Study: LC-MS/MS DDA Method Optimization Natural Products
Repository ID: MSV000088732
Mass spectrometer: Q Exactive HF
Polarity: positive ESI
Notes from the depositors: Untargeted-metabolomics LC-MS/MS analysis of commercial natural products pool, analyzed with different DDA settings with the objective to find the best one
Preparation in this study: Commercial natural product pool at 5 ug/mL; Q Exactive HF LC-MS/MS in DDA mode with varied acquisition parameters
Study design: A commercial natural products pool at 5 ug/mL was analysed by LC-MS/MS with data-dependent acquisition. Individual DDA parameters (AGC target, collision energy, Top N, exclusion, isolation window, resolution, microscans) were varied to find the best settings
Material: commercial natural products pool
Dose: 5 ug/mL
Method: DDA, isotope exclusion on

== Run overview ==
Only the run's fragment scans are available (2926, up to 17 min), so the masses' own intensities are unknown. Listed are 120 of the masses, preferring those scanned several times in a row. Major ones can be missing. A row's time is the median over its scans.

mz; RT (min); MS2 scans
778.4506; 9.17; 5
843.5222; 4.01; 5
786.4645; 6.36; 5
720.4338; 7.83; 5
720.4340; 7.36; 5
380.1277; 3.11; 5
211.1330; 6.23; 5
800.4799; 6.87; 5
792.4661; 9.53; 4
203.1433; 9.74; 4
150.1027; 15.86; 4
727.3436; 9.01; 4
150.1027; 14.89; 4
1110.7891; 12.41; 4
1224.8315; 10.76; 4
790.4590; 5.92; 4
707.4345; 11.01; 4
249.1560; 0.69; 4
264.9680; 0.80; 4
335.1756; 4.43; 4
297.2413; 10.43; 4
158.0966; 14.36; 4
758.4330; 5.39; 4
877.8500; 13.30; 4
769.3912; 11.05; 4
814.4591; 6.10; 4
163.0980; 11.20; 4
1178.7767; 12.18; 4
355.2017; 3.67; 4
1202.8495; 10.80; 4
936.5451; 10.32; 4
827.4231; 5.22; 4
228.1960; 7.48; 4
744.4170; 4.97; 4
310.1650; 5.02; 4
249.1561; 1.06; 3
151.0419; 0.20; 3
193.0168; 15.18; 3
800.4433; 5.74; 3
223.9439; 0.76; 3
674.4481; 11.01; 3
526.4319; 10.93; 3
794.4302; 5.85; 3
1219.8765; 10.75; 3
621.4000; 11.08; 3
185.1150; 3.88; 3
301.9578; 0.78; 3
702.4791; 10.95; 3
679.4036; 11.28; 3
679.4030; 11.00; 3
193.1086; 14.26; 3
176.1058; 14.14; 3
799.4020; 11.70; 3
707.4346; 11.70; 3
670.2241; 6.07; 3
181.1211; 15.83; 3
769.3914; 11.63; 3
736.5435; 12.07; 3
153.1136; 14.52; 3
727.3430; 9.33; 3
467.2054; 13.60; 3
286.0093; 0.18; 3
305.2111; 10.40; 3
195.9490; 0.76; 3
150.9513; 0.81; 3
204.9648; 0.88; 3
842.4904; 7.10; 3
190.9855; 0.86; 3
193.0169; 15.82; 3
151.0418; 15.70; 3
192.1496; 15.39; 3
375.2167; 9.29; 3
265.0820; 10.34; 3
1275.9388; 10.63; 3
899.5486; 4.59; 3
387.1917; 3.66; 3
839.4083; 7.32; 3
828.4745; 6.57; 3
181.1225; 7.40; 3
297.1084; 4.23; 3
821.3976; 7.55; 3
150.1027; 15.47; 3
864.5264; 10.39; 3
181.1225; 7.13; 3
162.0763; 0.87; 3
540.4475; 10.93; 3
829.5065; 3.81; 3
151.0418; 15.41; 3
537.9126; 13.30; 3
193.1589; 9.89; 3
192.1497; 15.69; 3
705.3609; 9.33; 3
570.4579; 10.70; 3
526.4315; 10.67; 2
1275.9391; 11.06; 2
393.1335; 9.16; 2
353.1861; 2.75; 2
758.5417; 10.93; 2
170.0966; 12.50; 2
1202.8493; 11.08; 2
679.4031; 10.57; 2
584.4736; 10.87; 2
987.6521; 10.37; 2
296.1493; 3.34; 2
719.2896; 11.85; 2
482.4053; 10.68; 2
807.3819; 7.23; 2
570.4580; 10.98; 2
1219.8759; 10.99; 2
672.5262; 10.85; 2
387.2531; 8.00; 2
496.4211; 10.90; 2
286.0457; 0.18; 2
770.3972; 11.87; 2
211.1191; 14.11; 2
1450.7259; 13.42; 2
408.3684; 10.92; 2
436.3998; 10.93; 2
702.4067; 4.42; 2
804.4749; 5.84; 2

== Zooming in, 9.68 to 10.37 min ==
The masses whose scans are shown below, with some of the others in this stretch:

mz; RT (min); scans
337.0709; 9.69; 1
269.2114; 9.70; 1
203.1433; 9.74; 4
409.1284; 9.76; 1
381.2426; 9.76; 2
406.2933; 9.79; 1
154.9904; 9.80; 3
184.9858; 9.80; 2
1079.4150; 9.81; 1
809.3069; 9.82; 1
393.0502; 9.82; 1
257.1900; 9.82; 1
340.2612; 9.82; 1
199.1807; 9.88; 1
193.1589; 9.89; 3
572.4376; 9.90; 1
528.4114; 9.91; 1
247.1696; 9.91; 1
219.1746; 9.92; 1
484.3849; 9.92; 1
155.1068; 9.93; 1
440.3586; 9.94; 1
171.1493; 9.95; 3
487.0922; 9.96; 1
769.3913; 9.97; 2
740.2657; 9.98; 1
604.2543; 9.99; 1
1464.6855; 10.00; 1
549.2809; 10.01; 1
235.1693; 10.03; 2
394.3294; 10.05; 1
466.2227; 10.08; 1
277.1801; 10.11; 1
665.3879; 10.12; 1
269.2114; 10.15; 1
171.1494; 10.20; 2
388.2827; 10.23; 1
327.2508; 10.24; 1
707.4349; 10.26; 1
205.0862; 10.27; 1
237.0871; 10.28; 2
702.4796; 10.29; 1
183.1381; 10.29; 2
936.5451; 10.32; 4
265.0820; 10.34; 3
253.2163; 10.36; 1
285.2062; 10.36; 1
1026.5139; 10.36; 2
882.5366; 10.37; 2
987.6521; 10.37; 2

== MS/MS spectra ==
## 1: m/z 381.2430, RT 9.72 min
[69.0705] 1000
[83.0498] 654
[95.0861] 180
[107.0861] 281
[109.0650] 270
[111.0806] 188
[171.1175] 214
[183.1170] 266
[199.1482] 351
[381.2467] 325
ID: Composition C25H33O3+; not identified further.
Fragment ions: 69.0705 = C5H9+ | 83.0498 = C5H7O+ | 95.0861 = C7H11+ | 107.0861 = C8H11+ | 109.0650 = C7H9O+ | 111.0806 = C7H11O+ | 171.1175 = C13H15+ | 183.1170 = C14H15+ | 199.1482 = C15H19+ | 381.2467 = C25H33O3+ precursor

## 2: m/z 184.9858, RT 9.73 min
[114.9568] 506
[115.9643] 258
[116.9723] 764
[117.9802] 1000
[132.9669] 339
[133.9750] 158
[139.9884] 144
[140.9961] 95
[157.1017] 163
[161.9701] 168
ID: Reads as inorganic or metal-containing ion.

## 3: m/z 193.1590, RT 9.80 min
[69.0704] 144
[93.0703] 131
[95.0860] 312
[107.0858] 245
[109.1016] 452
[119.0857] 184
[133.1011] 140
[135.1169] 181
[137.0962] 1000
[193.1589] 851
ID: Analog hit: 2,4,7,9-Tetramethyl-5-decyne-4,7-diol | CC(C)CC(C)(O)C#CC(C)(O)CC(C)C | [M+H-H2O]+ | delta -16.0313 | -CH4. (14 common, 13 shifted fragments) Ion formula C13H21O+. The link is tentative.
Fragment ions: 69.0704 = C5H9+ | 93.0703 = C7H9+ | 95.0860 = C7H11+ loss of C6H10O | 107.0858 = C8H11+ loss of C5H10O | 109.1016 = C8H13+ loss of C5H8O | 119.0857 = C9H11+ loss of C4H10O | 133.1011 = C10H13+ loss of C3H8O | 135.1169 = C10H15+ loss of C3H6O | 137.0962 = C9H13O+ loss of C4H8 | 193.1589 = C13H21O+ precursor

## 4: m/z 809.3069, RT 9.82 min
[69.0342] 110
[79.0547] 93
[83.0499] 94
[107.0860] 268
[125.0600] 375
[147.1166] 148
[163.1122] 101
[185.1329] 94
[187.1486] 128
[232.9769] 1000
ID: [M+H]+ of C41H54Cl2O12; a weak lead is CCc1c(Cl)c(O)c(Cl)c(O)c1C(=O)OC1C(C)OC(OCC2=CC=CCC(O)C(C)=CC(CC)C=C(C)C=C(C)C3CC(OC2=O)C(C)O3)C(OC)C1O or something close to it.
Fragment ions: 69.0342 = C4H5O+ | 79.0547 = C6H7+ | 83.0499 = C5H7O+ | 107.0860 = C8H11+ | 125.0600 = C7H9O2+ | 147.1166 = C11H15+ | 163.1122 = C11H15O+ | 185.1329 = C14H17+ | 187.1486 = C14H19+ | 232.9769 = C9H7Cl2O3+

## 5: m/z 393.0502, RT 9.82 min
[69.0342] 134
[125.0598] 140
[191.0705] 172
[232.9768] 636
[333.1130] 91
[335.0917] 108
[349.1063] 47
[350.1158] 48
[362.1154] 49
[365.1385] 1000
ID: Ion formula probably C16H19Cl2O7+. This scan alone may not settle the call.

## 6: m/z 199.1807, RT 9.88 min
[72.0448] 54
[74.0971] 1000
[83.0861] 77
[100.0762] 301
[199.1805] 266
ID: C11H23N2O+; most likely C11H22N2O as [M+H]+. No structure assigned. Class: Organic carbonic acids and derivatives.
Fragment ions: 72.0448 = C3H6NO+ | 74.0971 = C4H12N+ | 83.0861 = C6H11+ | 100.0762 = C5H10NO+ loss of C6H13N | 199.1805 = C11H23N2O+ precursor
Candidates for C11H22N2O [M+H]+, with the chance of each: 3-cyclohexyl-1,1-diethylurea, CCN(CC)C(=O)NC1CCCCC1 20% | not listed 80%

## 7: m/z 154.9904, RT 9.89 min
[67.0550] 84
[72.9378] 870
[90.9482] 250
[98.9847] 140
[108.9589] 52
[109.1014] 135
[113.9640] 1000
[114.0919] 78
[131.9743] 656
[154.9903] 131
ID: Reads as iron adduct ion (FeC4H7N2O+).

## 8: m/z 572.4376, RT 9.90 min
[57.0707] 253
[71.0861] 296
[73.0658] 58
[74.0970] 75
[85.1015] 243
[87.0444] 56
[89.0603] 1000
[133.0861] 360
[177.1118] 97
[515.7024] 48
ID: [M+NH4]+ of C28H58O10; a weak lead is CCCCCCCCCCOCCOCCOCCOCCOCCOCCOCCOCCOCCO or something close to it. Class: Organooxygen compounds.
Fragment ions: 57.0707 = C4H9+ | 71.0861 = C5H11+ | 73.0658 = C4H9O+ | 85.1015 = C6H13+ | 87.0444 = C4H7O2+ | 89.0603 = C4H9O2+ | 133.0861 = C6H13O3+ | 177.1118 = C8H17O4+

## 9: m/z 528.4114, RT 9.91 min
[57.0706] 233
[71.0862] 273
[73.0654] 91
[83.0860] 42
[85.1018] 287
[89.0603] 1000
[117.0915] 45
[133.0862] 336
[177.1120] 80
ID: Likely CCCCCCCCCCOCCOCCOCCOCCOCCOCCOCCOCCO or a close isomer (C26H54O9, [M+NH4]+). Class: Organooxygen compounds.
Fragment ions: 57.0706 = C4H9+ | 71.0862 = C5H11+ | 73.0654 = C4H9O+ | 83.0860 = C6H11+ | 85.1018 = C6H13+ | 89.0603 = C4H9O2+ | 117.0915 = C6H13O2+ | 133.0862 = C6H13O3+ | 177.1120 = C8H17O4+

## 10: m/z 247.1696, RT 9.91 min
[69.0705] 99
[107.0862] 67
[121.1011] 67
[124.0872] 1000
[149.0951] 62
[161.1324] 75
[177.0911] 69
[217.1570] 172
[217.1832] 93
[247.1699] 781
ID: Composition C16H23O2+; not identified further.

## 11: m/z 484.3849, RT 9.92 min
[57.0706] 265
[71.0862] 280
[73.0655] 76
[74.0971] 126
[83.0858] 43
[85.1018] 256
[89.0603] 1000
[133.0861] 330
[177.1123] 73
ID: [M+NH4]+ of C24H50O8; a weak lead is CCCCCCCCCCOCCOCCOCCOCCOCCOCCOCCO or something close to it.
Fragment ions: 57.0706 = C4H9+ | 71.0862 = C5H11+ | 73.0655 = C4H9O+ | 83.0858 = C6H11+ | 85.1018 = C6H13+ | 89.0603 = C4H9O2+ | 133.0861 = C6H13O3+ | 177.1123 = C8H17O4+

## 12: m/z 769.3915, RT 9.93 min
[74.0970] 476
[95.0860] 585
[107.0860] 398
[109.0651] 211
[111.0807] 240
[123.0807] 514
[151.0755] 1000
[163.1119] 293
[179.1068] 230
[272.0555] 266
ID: C41H57N2O12+; most likely C41H56N2O12 as [M+H]+. No structure assigned.
Fragment ions: 74.0970 = C4H12N+ | 95.0860 = C7H11+ | 107.0860 = C8H11+ | 109.0651 = C7H9O+ | 111.0807 = C7H11O+ | 123.0807 = C8H11O+ | 151.0755 = C9H11O2+ | 163.1119 = C11H15O+ | 179.1068 = C11H15O2+ | 272.0555 = C14H10NO5+
Candidates for C41H56N2O12 [M+H]+, with the chance of each: CCN(CC)C(=O)COc1cc2c(O)c3c(O)c(C)c4c(c13)C(=O)C(C)(OC=CC(OC)C(C)C(O)C(C)C(O)C(C)C(O)C(C)C=CC=C(C)C(=O)N2)O4 29% | CCCNCc1c2c(O)c3c(O)c(C)c4c(c3c1O)C(=O)C(C)(OC=CC(OC)C(C)C(OC(C)=O)C(C)C(O)C(C)C(O)C(C)C=CC=C(C)C(=O)N2)O4 7% | not listed 64%

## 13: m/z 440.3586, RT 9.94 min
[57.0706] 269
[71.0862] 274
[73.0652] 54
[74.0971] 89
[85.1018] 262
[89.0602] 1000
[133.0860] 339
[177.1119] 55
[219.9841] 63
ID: [M+NH4]+ of C22H46O7; a weak lead is CCCCCCCCCCOCCOCCOCCOCCOCCOCCO or something close to it. Class: Organooxygen compounds.
Fragment ions: 57.0706 = C4H9+ | 71.0862 = C5H11+ | 73.0652 = C4H9O+ | 85.1018 = C6H13+ | 89.0602 = C4H9O2+ | 133.0860 = C6H13O3+ | 177.1119 = C8H17O4+

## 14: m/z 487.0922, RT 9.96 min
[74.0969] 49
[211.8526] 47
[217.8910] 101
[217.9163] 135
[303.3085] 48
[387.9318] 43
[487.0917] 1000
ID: Reads as inorganic or metal-containing ion.

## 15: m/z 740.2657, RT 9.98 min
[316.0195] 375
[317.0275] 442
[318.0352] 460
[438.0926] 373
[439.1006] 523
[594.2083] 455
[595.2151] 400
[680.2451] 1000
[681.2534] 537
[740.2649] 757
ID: Losses from the precursor: C2H4O2 to 680.2451, C6H10O4 to 594.2083. No formula scored well. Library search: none.

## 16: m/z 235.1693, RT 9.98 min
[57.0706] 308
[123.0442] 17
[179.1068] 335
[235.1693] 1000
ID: Tentatively 3,5-Ditert-butyl-4-hydroxybenzaldehyde, CC(C)(C)c1cc(C=O)cc(C(C)(C)C)c1O (C15H22O2, [M+H]+).
Fragment ions: 57.0706 = C4H9+ | 123.0442 = C7H7O2+ | 179.1068 = C11H15O2+ loss of C4H8 | 235.1693 = C15H23O2+ precursor
Candidates for C15H22O2 [M+H]+, with the chance of each: 3,5-Ditert-butyl-4-hydroxybenzaldehyde, CC(C)(C)c1cc(C=O)cc(C(C)(C)C)c1O 59% | 3,5-Di-tert-butylsalicylaldehyde, CC(C)(C)c1cc(C=O)c(O)c(C(C)(C)C)c1 6% | not listed 35%

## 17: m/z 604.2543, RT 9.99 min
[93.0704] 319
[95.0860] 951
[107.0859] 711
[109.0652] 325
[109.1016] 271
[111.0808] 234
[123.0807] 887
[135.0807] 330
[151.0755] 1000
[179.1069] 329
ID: Ion formula probably C34H38NO9+.
Fragment ions: 93.0704 = C7H9+ | 95.0860 = C7H11+ | 107.0859 = C8H11+ | 109.0652 = C7H9O+ | 109.1016 = C8H13+ | 111.0808 = C7H11O+ | 123.0807 = C8H11O+ | 135.0807 = C9H11O+ | 151.0755 = C9H11O2+ | 179.1069 = C11H15O2+
Candidates for C34H41NO11 [M+H-2H2O]+, with the chance of each: Demethyl-desacetyl-rifamycin S, CC1=CC=CC(C)C(O)C(C)C(O)C(C)C(O)C(C)C(O)C=COC2(C)Oc3c(C)c(O)c4c(c3C2=O)C(=O)C=C(NC1=O)C4=O 10% | not listed 90%

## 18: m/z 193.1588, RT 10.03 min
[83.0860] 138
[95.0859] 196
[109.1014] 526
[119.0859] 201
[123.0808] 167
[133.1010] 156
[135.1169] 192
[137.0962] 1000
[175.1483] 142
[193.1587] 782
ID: C13H21O+; most likely C13H20O as [M+H]+. No structure assigned.
Fragment ions: 83.0860 = C6H11+ | 95.0859 = C7H11+ loss of C6H10O | 109.1014 = C8H13+ loss of C5H8O | 119.0859 = C9H11+ loss of C4H10O | 123.0808 = C8H11O+ loss of C5H10 | 133.1010 = C10H13+ loss of C3H8O | 135.1169 = C10H15+ loss of C3H6O | 137.0962 = C9H13O+ loss of C4H8 | 175.1483 = C13H19+ loss of H2O | 193.1587 = C13H21O+ precursor
Candidates for C13H20O [M+H]+, with the chance of each: beta-ionone, CC(=O)C=CC1=C(C)CCCC1(C)C 29% | 2-methyl-3-(2,6,6-trimethylcyclohex-2-en-1-yl)prop-2-enal, CC(C=O)=CC1C(C)=CCCC1(C)C 4% | 3a,6-dimethyl-6a-propan-2-yl-3,4-dihydro-1H-pentalen-2-one, CC1=CCC2(C)CC(=O)CC12C(C)C 4% | CC(C)=C1CCC2(C)CC(=O)CC12C 3% | not listed 60%

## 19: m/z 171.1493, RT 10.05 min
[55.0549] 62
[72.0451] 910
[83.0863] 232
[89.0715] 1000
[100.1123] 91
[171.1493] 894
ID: C9H19N2O+; most likely C9H18N2O as [M+H]+. No structure assigned.
Fragment ions: 55.0549 = C4H7+ | 72.0451 = C3H6NO+ loss of C6H13N | 83.0863 = C6H11+ loss of C3H8N2O | 89.0715 = C3H9N2O+ loss of C6H10 | 100.1123 = C6H14N+ loss of C3H5NO | 171.1493 = C9H19N2O+ precursor
Candidates for C9H18N2O [M+H]+, with the chance of each: 3-Cyclohexyl-1,1-dimethylurea, CN(C)C(=O)NC1CCCCC1 15% | not listed 85%

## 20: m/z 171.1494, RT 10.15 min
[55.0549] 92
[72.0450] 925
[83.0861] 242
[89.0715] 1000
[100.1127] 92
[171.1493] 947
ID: C9H19N2O+; most likely C9H18N2O as [M+H]+. No structure assigned.
Fragment ions: 55.0549 = C4H7+ | 72.0450 = C3H6NO+ loss of C6H13N | 83.0861 = C6H11+ loss of C3H8N2O | 89.0715 = C3H9N2O+ loss of C6H10 | 100.1127 = C6H14N+ loss of C3H5NO | 171.1493 = C9H19N2O+ precursor
Candidates for C9H18N2O [M+H]+, with the chance of each: 3-Cyclohexyl-1,1-dimethylurea, CN(C)C(=O)NC1CCCCC1 15% | not listed 85%

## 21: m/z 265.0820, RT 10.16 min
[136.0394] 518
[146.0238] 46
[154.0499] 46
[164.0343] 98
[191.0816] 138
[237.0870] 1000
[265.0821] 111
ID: Composition C12H13N2O5+; not identified further.
Fragment ions: 136.0394 = C7H6NO2+ | 154.0499 = C7H8NO3+ | 164.0343 = C8H6NO3+ | 191.0816 = C10H11N2O2+ loss of C2H2O3 | 237.0870 = C11H13N2O4+ loss of CO | 265.0821 = C12H13N2O5+ precursor

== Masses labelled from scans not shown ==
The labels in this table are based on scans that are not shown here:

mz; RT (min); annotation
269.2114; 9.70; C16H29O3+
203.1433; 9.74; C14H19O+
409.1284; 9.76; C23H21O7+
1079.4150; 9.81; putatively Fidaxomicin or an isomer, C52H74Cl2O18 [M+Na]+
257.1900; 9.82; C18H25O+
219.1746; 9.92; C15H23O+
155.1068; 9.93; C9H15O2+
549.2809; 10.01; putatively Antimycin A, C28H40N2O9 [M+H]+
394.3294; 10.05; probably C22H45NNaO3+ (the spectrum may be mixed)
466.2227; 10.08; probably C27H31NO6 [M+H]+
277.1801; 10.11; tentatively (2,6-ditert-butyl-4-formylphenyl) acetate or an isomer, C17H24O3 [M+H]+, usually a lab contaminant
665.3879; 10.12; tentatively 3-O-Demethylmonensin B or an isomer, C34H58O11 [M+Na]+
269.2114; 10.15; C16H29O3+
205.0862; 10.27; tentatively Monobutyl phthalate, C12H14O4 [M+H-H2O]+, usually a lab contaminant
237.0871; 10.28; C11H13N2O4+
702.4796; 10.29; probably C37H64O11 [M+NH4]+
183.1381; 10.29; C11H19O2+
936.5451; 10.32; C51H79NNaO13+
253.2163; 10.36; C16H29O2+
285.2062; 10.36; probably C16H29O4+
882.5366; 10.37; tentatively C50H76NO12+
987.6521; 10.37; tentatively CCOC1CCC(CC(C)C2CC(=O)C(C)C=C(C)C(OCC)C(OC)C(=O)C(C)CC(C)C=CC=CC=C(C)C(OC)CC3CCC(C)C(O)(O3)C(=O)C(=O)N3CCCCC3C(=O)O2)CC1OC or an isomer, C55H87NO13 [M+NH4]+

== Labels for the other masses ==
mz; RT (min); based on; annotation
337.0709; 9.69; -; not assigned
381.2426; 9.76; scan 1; C25H33O3+
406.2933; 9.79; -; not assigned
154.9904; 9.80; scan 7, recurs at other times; probably an iron adduct ion (perhaps background, or a peak's tail)
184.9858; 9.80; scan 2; probably an inorganic or metal-containing ion
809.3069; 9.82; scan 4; tentatively CCc1c(Cl)c(O)c(Cl)c(O)c1C(=O)OC1C(C)OC(OCC2=CC=CCC(O)C(C)=CC(CC)C=C(C)C=C(C)C3CC(OC2=O)C(C)O3)C(OC)C1O or an isomer, C41H54Cl2O12 [M+H]+
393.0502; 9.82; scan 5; tentatively C16H19Cl2O7+
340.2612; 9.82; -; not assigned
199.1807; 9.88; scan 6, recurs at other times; probably C11H22N2O [M+H]+ (perhaps background, or a peak's tail)
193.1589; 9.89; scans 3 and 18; probably C13H20O [M+H]+
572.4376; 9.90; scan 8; tentatively CCCCCCCCCCOCCOCCOCCOCCOCCOCCOCCOCCOCCO or an isomer, C28H58O10 [M+NH4]+, usually a lab contaminant
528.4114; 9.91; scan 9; likely CCCCCCCCCCOCCOCCOCCOCCOCCOCCOCCOCCO or an isomer, C26H54O9 [M+NH4]+, usually a lab contaminant
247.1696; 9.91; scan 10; probably C16H23O2+
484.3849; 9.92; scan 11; tentatively CCCCCCCCCCOCCOCCOCCOCCOCCOCCOCCO or an isomer, C24H50O8 [M+NH4]+, usually a lab contaminant
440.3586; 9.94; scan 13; tentatively CCCCCCCCCCOCCOCCOCCOCCOCCOCCO or an isomer, C22H46O7 [M+NH4]+, usually a lab contaminant
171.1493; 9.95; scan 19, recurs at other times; probably C9H18N2O [M+H]+ (perhaps background, or a peak's tail)
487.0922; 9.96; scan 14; probably an inorganic or metal-containing ion
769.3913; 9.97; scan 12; probably C41H56N2O12 [M+H]+
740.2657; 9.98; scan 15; not assigned
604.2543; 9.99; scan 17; tentatively C34H38NO9+
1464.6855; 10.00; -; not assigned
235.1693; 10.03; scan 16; tentatively 3,5-Ditert-butyl-4-hydroxybenzaldehyde, C15H22O2 [M+H]+, usually a lab contaminant
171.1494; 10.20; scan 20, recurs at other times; probably C9H18N2O [M+H]+ (perhaps background, or a peak's tail)
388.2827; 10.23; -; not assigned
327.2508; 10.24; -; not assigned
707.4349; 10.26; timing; probably [M+Na]+ of the molecule that gives 702.4796 (C37H64O11)
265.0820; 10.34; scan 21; C12H13N2O5+
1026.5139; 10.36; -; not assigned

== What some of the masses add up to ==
- At 10.29 min, 2 masses probably come from one molecule, C37H64O11: 702.4796 [M+NH4]+ and 707.4349 [M+Na]+.